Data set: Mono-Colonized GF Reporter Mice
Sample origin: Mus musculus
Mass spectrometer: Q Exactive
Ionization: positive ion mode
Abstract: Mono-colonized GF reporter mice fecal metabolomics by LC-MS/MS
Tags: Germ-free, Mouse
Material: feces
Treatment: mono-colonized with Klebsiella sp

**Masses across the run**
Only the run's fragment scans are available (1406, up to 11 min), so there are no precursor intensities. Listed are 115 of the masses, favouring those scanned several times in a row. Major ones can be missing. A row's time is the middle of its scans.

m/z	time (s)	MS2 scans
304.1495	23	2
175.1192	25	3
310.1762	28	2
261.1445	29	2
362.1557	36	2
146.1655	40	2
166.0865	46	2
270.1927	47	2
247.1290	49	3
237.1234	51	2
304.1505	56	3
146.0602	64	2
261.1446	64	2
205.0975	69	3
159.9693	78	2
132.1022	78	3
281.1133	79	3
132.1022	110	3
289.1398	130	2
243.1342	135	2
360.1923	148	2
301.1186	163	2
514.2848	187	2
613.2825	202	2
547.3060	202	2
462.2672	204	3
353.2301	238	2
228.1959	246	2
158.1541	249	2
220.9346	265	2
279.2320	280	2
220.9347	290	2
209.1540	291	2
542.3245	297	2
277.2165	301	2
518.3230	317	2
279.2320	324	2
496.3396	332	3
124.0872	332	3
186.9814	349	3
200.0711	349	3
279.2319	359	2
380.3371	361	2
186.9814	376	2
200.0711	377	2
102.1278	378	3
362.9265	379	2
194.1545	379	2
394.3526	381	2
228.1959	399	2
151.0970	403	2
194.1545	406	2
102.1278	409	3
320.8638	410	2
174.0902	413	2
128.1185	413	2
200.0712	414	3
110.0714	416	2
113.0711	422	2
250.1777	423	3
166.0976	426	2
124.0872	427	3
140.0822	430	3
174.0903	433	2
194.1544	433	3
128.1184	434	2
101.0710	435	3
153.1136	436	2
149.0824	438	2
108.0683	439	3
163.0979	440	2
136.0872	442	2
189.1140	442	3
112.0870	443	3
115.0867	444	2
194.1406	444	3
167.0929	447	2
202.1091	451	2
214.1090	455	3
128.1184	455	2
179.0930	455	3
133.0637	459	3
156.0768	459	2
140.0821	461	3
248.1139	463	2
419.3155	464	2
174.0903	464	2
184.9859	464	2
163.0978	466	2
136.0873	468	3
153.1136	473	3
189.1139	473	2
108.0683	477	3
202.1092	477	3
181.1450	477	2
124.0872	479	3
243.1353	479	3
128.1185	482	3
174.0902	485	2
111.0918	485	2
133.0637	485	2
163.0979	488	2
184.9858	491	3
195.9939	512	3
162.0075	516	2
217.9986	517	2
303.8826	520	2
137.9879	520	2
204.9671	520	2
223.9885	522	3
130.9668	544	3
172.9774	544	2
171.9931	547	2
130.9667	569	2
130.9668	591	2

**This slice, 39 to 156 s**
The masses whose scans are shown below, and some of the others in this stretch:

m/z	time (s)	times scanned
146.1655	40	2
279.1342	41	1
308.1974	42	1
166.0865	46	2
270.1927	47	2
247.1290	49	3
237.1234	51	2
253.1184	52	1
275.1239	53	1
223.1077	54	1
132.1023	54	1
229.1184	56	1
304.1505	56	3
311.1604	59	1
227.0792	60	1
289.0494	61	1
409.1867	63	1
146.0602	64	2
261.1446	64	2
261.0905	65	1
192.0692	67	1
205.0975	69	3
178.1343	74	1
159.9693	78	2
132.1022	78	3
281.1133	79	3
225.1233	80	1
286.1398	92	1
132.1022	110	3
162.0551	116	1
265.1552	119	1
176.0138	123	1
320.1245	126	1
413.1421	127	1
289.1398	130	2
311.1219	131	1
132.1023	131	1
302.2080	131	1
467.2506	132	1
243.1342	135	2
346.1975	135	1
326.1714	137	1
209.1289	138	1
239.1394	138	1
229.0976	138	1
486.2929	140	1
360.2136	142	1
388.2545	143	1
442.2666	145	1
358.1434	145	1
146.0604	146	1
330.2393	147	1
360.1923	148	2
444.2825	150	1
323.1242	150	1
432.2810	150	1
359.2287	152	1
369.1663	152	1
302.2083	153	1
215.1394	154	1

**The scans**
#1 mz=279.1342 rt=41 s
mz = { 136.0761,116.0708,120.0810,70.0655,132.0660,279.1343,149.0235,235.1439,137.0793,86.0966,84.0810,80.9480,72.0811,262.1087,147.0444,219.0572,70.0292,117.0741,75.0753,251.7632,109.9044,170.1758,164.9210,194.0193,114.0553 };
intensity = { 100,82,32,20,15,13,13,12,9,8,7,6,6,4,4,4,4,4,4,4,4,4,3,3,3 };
C14H18N2O4, [M+H]+: tyrosyl-proline or an isomer (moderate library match). NC(Cc1ccc(O)cc1)C(=O)N1CCCC1C(=O)O.
Peaks:
- 70.0655 C4H8N+
- 72.0811 C4H10N+
- 84.0810 C5H10N+
- 86.0966 C5H12N+
- 114.0553 C5H8NO2+
- 116.0708 C5H10NO2+
- 120.0810 C8H10N+
- 136.0761 C8H10NO+
- 147.0444 C9H7O2+
- 149.0235 C8H5O3+
- 262.1087 C14H16NO4+
- 279.1343 precursor

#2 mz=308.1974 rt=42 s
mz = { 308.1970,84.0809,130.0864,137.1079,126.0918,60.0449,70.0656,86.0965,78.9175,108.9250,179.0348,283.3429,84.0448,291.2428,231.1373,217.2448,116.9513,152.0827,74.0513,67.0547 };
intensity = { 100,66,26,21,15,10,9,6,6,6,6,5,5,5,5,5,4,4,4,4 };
The ion is C16H26N3O3+.
Peaks:
- 60.0449 C2H6NO+
- 67.0547 C5H7+
- 70.0656 C4H8N+
- 84.0448 C4H6NO+
- 84.0809 C5H10N+
- 86.0965 C5H12N+
- 126.0918 C7H12NO+
- 130.0864 C6H12NO2+
- 137.1079 C8H13N2+
- 152.0827 C7H10N3O+
- 308.1970 precursor
Structure candidates for C16H25N3O3 [M+H]+, most likely first:
- CC(=O)NC(CCCCn1c(C)nc2c1CCCC2)C(=O)O (in silico) (0.09)
- CC(=O)NC(CCCCn1ccnc1C1CCCC1)C(=O)O (in silico) (0.04)
- something else (0.87)

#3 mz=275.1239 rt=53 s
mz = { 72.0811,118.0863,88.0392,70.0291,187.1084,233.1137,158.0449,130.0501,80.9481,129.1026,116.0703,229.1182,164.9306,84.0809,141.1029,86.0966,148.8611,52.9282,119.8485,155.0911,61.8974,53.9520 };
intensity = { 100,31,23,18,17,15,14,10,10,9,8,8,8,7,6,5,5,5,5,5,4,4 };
Likely formula C11H18N2O6 ([M+H]+, ion C11H19N2O6+).
Peaks:
- 70.0291 C3H4NO+
- 72.0811 C4H10N+
- 84.0809 C5H10N+
- 86.0966 C5H12N+
- 88.0392 C3H6NO2+
- 116.0703 C5H10NO2+
- 118.0863 C5H12NO2+
- 129.1026 C6H13N2O+
- 130.0501 C5H8NO3+
- 141.1029 C7H13N2O+
- 158.0449 C6H8NO4+
- 187.1084 C8H15N2O3+
- 229.1182 C10H17N2O4+
- 233.1137 C9H17N2O5+

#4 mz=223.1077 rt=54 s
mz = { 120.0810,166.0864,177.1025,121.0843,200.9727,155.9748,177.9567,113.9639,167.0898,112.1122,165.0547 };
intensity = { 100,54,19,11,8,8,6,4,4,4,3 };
[M+H]+, C11H14N2O3, N(C(=O)CN)C(Cc1ccccc1)C(=O)O, Glycyl-L-phenylalanine [level 2].
Peaks:
- 120.0810 C8H10N+ phenylalanine immonium
- 165.0547 C9H9O3+
- 166.0864 C9H12NO2+
- 177.1025 C10H13N2O+

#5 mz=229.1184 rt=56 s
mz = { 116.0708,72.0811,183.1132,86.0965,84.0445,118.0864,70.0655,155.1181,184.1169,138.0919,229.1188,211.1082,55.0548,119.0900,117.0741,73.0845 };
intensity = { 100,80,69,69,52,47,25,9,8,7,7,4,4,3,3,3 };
Neutral formula C10H16N2O4 ([M+H]+); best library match Pyroglutamylvaline, SMILES CC(C)C(NC(=O)C1CCC(=O)N1)C(=O)O. A positional isomer or stereoisomer could give the same spectrum.
Peaks:
- 55.0548 C4H7+
- 70.0655 C4H8N+ pyrrolinium (proline/pyrrolidine immonium)
- 72.0811 C4H10N+ valine immonium
- 84.0445 C4H6NO+
- 86.0965 C5H12N+
- 116.0708 C5H10NO2+
- 118.0864 C5H12NO2+
- 138.0919 C8H12NO+
- 155.1181 C8H15N2O+
- 183.1132 C9H15N2O2+
- 211.1082 C10H15N2O3+
- 229.1188 precursor

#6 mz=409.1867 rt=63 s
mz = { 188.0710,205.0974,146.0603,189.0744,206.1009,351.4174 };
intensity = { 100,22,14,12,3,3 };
The ion is C22H25N4O4+.
Peaks:
- 146.0603 C9H8NO+
- 188.0710 C11H10NO2+
- 205.0974 C11H13N2O2+

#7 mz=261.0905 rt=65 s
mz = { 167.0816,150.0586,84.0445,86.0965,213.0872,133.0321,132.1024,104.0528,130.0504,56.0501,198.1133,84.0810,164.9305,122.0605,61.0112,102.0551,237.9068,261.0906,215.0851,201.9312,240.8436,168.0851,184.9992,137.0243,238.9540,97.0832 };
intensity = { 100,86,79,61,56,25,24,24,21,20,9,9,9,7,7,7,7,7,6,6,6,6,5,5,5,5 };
Level 2: PyroGlu-Met | C10H16N2O4S | [M+H]+ | CSCCC(NC(=O)C1CCC(=O)N1)C(=O)O Stereochemistry is not determined.
Peaks:
- 84.0445 C4H6NO+
- 84.0810 C5H10N+
- 86.0965 C5H12N+
- 102.0551 C4H8NO2+
- 104.0528 C4H10NS+
- 122.0605 C7H8NO+
- 130.0504 C5H8NO3+
- 132.1024 C6H14NO2+
- 133.0321 C5H9O2S+
- 150.0586 C5H12NO2S+
- 167.0816 C8H11N2O2+
- 198.1133 C10H16NO3+
- 213.0872 C9H13N2O4+
- 215.0851 C9H15N2O2S+
- 261.0906 precursor

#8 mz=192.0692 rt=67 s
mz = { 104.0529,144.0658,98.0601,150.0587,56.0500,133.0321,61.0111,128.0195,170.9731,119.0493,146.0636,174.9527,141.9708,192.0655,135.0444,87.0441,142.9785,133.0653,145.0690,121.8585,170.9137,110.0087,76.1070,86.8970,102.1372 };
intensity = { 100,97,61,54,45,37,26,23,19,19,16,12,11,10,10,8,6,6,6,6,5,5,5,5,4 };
C7H13NO3S, [M+H]+: N-acetyl-dl-methionine or an isomer (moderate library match). CSCCC(N=C(C)O)C(=O)O Could also be CCCC(=O)NC(CS)C(=O)O.
Peaks:
- 56.0500 C3H6N+
- 61.0111 C2H5S+
- 98.0601 C5H8NO+
- 104.0529 C4H10NS+
- 133.0321 C5H9O2S+
- 144.0658 C6H10NO3+
- 146.0636 C6H12NOS+
- 150.0587 C5H12NO2S+

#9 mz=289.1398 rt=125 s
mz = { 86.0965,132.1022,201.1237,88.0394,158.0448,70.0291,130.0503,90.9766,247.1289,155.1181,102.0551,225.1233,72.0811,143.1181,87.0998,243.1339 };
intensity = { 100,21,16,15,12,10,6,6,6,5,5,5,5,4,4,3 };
Likely formula C12H20N2O6 ([M+H]+, ion C12H21N2O6+). Likely class: Carboxylic acids and derivatives.
Peaks:
- 70.0291 C3H4NO+
- 72.0811 C4H10N+
- 86.0965 C5H12N+
- 88.0394 C3H6NO2+
- 102.0551 C4H8NO2+
- 130.0503 C5H8NO3+
- 132.1022 C6H14NO2+
- 143.1181 C7H15N2O+
- 155.1181 C8H15N2O+
- 158.0448 C6H8NO4+
- 201.1237 C9H17N2O3+
- 225.1233 C11H17N2O3+
- 247.1289 C10H19N2O5+

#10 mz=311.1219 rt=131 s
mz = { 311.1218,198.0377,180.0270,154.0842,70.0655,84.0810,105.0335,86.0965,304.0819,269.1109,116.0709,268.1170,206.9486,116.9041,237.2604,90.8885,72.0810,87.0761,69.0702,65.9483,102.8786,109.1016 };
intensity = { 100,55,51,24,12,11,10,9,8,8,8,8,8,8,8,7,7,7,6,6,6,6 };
Elutes with scan 9, and together they fit one molecule, C12H20N2O6, as [M+H]+ there and [M+Na]+ here. The ion is then C12H20N2NaO6+.
Peaks:
- 69.0702 C5H9+
- 70.0655 C4H8N+
- 72.0810 C4H10N+
- 84.0810 C5H10N+
- 86.0965 C5H12N+
- 105.0335 C7H5O+
- 109.1016 C8H13+
- 116.0709 C5H10NO2+
- 154.0842 C6H13NNaO2+
- 180.0270 C6H7NNaO4+
- 198.0377 C6H9NNaO5+
- 269.1109 C10H18N2NaO5+
- 311.1218 precursor

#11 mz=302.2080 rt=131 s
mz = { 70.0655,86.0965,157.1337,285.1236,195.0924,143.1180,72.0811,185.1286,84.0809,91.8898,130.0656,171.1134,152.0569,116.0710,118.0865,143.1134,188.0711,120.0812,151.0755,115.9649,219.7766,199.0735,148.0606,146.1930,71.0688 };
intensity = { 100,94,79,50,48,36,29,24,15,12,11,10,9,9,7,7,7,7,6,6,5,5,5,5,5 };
Likely formula C14H27N3O4 ([M+H]+, ion C14H28N3O4+).
Peaks:
- 70.0655 C4H8N+
- 72.0811 C4H10N+
- 84.0809 C5H10N+
- 86.0965 C5H12N+
- 116.0710 C5H10NO2+
- 118.0865 C5H12NO2+
- 120.0812 C8H10N+
- 130.0656 C9H8N+
- 143.1180 C7H15N2O+
- 148.0606 C5H10NO4+
- 151.0755 C9H11O2+
- 157.1337 C8H17N2O+
- 171.1134 C8H15N2O2+
- 185.1286 C9H17N2O2+

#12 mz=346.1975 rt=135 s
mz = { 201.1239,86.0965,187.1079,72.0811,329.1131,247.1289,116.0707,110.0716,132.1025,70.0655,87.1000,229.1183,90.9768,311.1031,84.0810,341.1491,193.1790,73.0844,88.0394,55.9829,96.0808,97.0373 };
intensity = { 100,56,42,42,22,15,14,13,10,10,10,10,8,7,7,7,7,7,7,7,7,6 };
Likely formula C15H27N3O6 ([M+H]+, ion C15H28N3O6+).
Peaks:
- 70.0655 C4H8N+
- 72.0811 C4H10N+
- 84.0810 C5H10N+
- 86.0965 C5H12N+
- 88.0394 C3H6NO2+
- 96.0808 C6H10N+
- 110.0716 C5H8N3+
- 116.0707 C5H10NO2+
- 132.1025 C6H14NO2+
- 187.1079 C8H15N2O3+
- 201.1239 C9H17N2O3+
- 229.1183 C10H17N2O4+
- 247.1289 C10H19N2O5+

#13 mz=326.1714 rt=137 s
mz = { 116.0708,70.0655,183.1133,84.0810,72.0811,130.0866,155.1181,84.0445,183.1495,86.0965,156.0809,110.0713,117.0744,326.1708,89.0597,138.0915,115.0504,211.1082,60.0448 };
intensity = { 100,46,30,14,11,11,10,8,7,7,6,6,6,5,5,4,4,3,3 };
The ion is C15H24N3O5+. Likely class: Carboxylic acids and derivatives.
Peaks:
- 70.0655 C4H8N+
- 72.0811 C4H10N+
- 84.0445 C4H6NO+
- 84.0810 C5H10N+
- 86.0965 C5H12N+
- 89.0597 C4H9O2+
- 110.0713 C5H8N3+
- 115.0504 C4H7N2O2+
- 116.0708 C5H10NO2+
- 130.0866 C6H12NO2+
- 138.0915 C8H12NO+
- 155.1181 C8H15N2O+
- 156.0809 C11H10N+
- 183.1133 C9H15N2O2+
- 183.1495 C10H19N2O+
- 326.1708 precursor
Structure candidates, most likely first:
- Glu-Val-Pro, CC(C)C(NC(=O)C(N)CCC(=O)O)C(=O)N1CCCC1C(=O)O as [M+H-H2O]+ (0.10)
- CC(C)C(NC(=O)C1CCC(=O)N1)C(=O)N1CCCC1C(=O)O as [M+H]+ (in silico) (0.07)
- something else (0.83)

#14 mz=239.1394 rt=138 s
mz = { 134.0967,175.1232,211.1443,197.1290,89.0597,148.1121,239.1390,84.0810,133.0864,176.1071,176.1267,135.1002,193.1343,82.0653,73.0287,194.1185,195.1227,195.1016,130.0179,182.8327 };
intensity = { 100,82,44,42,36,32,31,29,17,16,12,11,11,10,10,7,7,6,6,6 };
Ion formula probably C12H19N2O3+.
Peaks:
- 73.0287 C3H5O2+
- 82.0653 C5H8N+
- 84.0810 C5H10N+
- 134.0967 C9H12N+
- 148.1121 C10H14N+
- 175.1232 C11H15N2+
- 176.1071 C11H14NO+
- 193.1343 C11H17N2O+
- 194.1185 C11H16NO2+
- 195.1016 C11H15O3+
- 197.1290 C10H17N2O2+
- 211.1443 C11H19N2O2+
- 239.1390 precursor
Structure candidates for C12H18N2O3 [M+H]+, most likely first:
- 2-amino-6-(2-formyl-5-methylpyrrol-1-yl)hexanoic acid, Cc1ccc(C=O)n1CCCCC(N)C(=O)O (in silico) (0.19)
- something else (0.81)

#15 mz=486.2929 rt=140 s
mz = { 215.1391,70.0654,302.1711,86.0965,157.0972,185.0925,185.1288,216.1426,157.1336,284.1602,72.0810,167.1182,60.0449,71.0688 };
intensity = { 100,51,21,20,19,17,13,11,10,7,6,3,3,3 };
Likely formula C22H39N5O7 ([M+H]+, ion C22H40N5O7+).
Peaks:
- 70.0654 C4H8N+
- 72.0810 C4H10N+
- 86.0965 C5H12N+
- 157.0972 C7H13N2O2+
- 157.1336 C8H17N2O+
- 185.0925 C8H13N2O3+
- 185.1288 C9H17N2O2+
- 215.1391 C10H19N2O3+
- 284.1602 C13H22N3O4+
- 302.1711 C13H24N3O5+
Structure candidates for C22H39N5O7 [M+H]+, most likely first:
- CC(C)CC(NC(=O)C(C)N)C(=O)NC(CO)C(=O)N1CCCC1C(=O)NC(C(=O)O)C(C)C (in silico) (0.06)
- CC(C)CC(N)C(=O)NC(C)C(=O)NC(CO)C(=O)N1CCCC1C(=O)NC(C(=O)O)C(C)C (in silico) (0.06)
- something else (0.88)

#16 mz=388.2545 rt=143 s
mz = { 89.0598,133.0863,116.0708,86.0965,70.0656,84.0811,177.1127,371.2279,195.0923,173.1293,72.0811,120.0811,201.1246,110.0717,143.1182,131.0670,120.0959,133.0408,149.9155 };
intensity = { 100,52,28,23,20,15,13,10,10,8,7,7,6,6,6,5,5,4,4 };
The ion is C16H38NO9+.
Peaks:
- 89.0598 C4H9O2+
- 133.0863 C6H13O3+
- 177.1127 C8H17O4+
- 371.2279 C16H35O9+

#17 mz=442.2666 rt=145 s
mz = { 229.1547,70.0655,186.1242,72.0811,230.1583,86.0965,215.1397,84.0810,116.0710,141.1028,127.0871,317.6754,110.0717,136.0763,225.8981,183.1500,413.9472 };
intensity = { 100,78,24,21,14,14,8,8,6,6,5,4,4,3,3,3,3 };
Likely formula C20H35N5O6 ([M+H]+, ion C20H36N5O6+).
Peaks:
- 70.0655 C4H8N+
- 72.0811 C4H10N+
- 84.0810 C5H10N+
- 86.0965 C5H12N+
- 116.0710 C5H10NO2+
- 127.0871 C6H11N2O+
- 141.1028 C7H13N2O+
- 186.1242 C8H16N3O2+
- 215.1397 C10H19N2O3+
- 229.1547 C11H21N2O3+
Structure candidates for C20H35N5O6 [M+H]+, most likely first:
- CCC(C)C(NC(=O)C1CCCN1C(=O)C(NC(=O)C(N)CC(N)=O)C(C)C)C(=O)O (in silico) (0.10)
- CC(C)CC(NC(=O)C1CCCN1C(=O)C(NC(=O)C(N)CC(N)=O)C(C)C)C(=O)O (in silico) (0.05)
- something else (0.85)

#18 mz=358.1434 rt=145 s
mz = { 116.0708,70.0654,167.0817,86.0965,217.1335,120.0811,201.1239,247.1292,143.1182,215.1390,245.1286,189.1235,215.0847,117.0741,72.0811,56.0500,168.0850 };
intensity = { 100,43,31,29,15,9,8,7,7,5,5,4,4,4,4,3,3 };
Likely formula C15H23N3O5S ([M+H]+, ion C15H24N3O5S+).
Peaks:
- 70.0654 C4H8N+
- 86.0965 C5H12N+
- 116.0708 C5H10NO2+
- 120.0811 C8H10N+
- 143.1182 C7H15N2O+
- 167.0817 C8H11N2O2+
- 189.1235 C8H17N2O3+
- 201.1239 C9H17N2O3+
- 215.0847 C9H15N2O2S+
- 215.1390 C10H19N2O3+
- 217.1335 C13H17N2O+
- 245.1286 C14H17N2O2+
- 247.1292 C10H19N2O5+
Structure candidates, most likely first:
- CSCCC(NC(=O)C1CCC(=O)N1)C(=O)N1CCCC1C(=O)O as [M+H]+ (in silico) (0.20)
- Glu-Met-Pro, CSCCC(NC(=O)C(N)CCC(=O)O)C(=O)N1CCCC1C(=O)O as [M+H-H2O]+ (0.05)
- something else (0.75)

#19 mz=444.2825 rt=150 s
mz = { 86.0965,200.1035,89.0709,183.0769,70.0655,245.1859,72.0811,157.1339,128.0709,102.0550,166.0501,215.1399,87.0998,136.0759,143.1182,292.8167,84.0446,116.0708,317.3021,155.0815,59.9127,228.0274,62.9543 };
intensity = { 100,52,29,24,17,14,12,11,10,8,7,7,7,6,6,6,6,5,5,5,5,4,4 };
Likely formula C20H37N5O6 ([M+H]+, ion C20H38N5O6+).
Peaks:
- 70.0655 C4H8N+
- 72.0811 C4H10N+
- 84.0446 C4H6NO+
- 86.0965 C5H12N+
- 89.0709 C3H9N2O+
- 102.0550 C4H8NO2+
- 116.0708 C5H10NO2+
- 128.0709 C6H10NO2+
- 136.0759 C8H10NO+
- 143.1182 C7H15N2O+
- 155.0815 C7H11N2O2+
- 157.1339 C8H17N2O+
- 166.0501 C8H8NO3+
- 183.0769 C8H11N2O3+
- 200.1035 C8H14N3O3+
- 215.1399 C10H19N2O3+
- 245.1859 C12H25N2O3+
Structure candidates for C20H37N5O6 [M+H]+, most likely first:
- CC(C)CC(NC(=O)C(CC(C)C)NC(=O)C(CCC(N)=O)NC(=O)C(C)N)C(=O)O (in silico) (0.07)
- CCC(C)C(NC(=O)C(CC(C)C)NC(=O)C(CCC(N)=O)NC(=O)C(C)N)C(=O)O (in silico) (0.03)
- something else (0.90)

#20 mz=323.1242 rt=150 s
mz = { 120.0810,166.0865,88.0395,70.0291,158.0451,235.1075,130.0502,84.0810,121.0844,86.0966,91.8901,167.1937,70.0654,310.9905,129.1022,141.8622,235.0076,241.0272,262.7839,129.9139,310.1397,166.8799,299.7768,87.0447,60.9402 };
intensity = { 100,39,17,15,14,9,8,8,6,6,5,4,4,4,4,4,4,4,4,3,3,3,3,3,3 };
Likely formula C15H18N2O6 ([M+H]+, ion C15H19N2O6+).
Peaks:
- 70.0291 C3H4NO+
- 70.0654 C4H8N+
- 84.0810 C5H10N+
- 86.0966 C5H12N+
- 88.0395 C3H6NO2+
- 120.0810 C8H10N+
- 130.0502 C5H8NO3+
- 158.0451 C6H8NO4+
- 166.0865 C9H12NO2+
- 235.1075 C12H15N2O3+
Structure candidates for C15H18N2O6 [M+H]+, most likely first:
- CC(=O)NC(CC(=O)O)C(=O)NC(Cc1ccccc1)C(=O)O (in silico) (0.21)
- something else (0.79)

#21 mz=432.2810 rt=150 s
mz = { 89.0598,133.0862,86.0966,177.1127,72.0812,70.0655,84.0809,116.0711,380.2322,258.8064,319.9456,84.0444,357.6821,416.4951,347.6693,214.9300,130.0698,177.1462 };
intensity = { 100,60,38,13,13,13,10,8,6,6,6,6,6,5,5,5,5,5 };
The ion is C18H42NO10+.
Peaks:
- 89.0598 C4H9O2+
- 133.0862 C6H13O3+
- 177.1127 C8H17O4+

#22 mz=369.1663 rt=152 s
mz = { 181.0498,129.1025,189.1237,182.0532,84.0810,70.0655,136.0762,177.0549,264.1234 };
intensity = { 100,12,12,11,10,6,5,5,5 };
Likely formula C17H24N2O7 ([M+H]+, ion C17H25N2O7+).
Peaks:
- 70.0655 C4H8N+
- 84.0810 C5H10N+
- 129.1025 C6H13N2O+
- 136.0762 C8H10NO+
- 177.0549 C10H9O3+
- 181.0498 C9H9O4+
- 189.1237 C8H17N2O3+
- 264.1234 C14H18NO4+
Structure candidates for C17H24N2O7 [M+H]+, most likely first:
- COc1cc(C(=O)NCCCCC(NC(C)=O)C(=O)O)cc(OC)c1O (in silico) (0.21)
- something else (0.79)

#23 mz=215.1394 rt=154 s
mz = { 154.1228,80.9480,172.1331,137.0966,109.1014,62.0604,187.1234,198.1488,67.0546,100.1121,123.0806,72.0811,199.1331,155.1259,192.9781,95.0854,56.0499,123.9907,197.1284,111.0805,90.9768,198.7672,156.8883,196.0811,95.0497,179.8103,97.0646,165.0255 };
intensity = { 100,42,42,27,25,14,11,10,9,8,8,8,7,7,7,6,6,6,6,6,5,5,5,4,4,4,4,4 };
The ion is C10H19N2O3+. Possibly formed in the source.
Peaks:
- 56.0499 C3H6N+
- 62.0604 C2H8NO+
- 67.0546 C5H7+
- 72.0811 C4H10N+
- 95.0497 C6H7O+
- 95.0854 C7H11+
- 97.0646 C6H9O+
- 100.1121 C6H14N+
- 109.1014 C8H13+
- 111.0805 C7H11O+
- 123.0806 C8H11O+
- 137.0966 C9H13O+
- 154.1228 C9H16NO+
- 172.1331 C9H18NO2+
- 197.1284 C10H17N2O2+

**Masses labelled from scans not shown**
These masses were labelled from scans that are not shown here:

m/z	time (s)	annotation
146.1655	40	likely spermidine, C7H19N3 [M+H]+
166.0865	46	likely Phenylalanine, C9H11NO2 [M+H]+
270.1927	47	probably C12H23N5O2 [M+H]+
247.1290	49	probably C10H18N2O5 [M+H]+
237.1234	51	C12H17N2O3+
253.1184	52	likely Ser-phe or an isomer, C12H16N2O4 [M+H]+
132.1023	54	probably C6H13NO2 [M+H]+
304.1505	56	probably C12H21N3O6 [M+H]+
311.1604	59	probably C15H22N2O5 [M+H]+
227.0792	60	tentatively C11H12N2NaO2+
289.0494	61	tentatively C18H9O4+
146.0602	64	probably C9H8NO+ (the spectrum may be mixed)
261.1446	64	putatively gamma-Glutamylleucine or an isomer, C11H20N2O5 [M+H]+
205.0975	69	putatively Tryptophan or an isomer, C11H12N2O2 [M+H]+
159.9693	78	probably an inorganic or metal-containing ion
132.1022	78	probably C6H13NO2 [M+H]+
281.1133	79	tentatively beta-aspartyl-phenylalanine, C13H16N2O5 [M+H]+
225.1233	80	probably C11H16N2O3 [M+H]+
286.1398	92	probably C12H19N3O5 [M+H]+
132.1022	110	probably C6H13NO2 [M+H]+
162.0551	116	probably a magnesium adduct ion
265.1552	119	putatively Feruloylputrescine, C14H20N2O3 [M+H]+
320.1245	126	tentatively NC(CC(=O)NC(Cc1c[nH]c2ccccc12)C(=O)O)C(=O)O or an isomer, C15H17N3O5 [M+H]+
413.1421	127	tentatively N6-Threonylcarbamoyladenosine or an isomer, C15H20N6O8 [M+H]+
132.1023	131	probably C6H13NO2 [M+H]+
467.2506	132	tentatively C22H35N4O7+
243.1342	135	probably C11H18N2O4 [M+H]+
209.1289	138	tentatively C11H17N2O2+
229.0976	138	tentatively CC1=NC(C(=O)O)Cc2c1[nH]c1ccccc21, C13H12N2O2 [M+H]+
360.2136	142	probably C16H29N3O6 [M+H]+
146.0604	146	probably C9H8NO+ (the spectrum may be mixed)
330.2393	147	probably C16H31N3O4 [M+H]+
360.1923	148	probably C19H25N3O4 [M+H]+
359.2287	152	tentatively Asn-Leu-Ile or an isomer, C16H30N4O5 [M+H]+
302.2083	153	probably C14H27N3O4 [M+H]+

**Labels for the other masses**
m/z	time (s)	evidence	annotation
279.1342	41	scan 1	tentatively tyrosyl-proline or an isomer, C14H18N2O4 [M+H]+
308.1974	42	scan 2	C16H26N3O3+
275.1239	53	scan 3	probably C11H18N2O6 [M+H]+
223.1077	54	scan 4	putatively Glycyl-L-phenylalanine, C11H14N2O3 [M+H]+
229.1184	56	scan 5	putatively Pyroglutamylvaline, C10H16N2O4 [M+H]+
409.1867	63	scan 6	C22H25N4O4+
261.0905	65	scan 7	putatively PyroGlu-Met, C10H16N2O4S [M+H]+
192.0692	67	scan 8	tentatively N-acetyl-dl-methionine or an isomer, C7H13NO3S [M+H]+
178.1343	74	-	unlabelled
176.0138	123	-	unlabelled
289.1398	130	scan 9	probably C12H20N2O6 [M+H]+
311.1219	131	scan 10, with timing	probably [M+Na]+ of the molecule that gives 289.1398 (C12H20N2O6)
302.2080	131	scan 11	probably C14H27N3O4 [M+H]+
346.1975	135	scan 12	probably C15H27N3O6 [M+H]+
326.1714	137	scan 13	C15H24N3O5+
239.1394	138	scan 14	tentatively C12H19N2O3+
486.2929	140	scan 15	probably C22H39N5O7 [M+H]+
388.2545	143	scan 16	C16H38NO9+
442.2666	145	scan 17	probably C20H35N5O6 [M+H]+
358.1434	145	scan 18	probably C15H23N3O5S [M+H]+
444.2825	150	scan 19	probably C20H37N5O6 [M+H]+
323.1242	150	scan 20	probably C15H18N2O6 [M+H]+
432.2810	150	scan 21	C18H42NO10+
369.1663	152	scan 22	probably C17H24N2O7 [M+H]+
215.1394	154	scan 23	C10H19N2O3+

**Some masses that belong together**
- At 130 s, 2 masses probably come from one molecule, C12H20N2O6: 289.1398 [M+H]+ and 311.1219 [M+Na]+.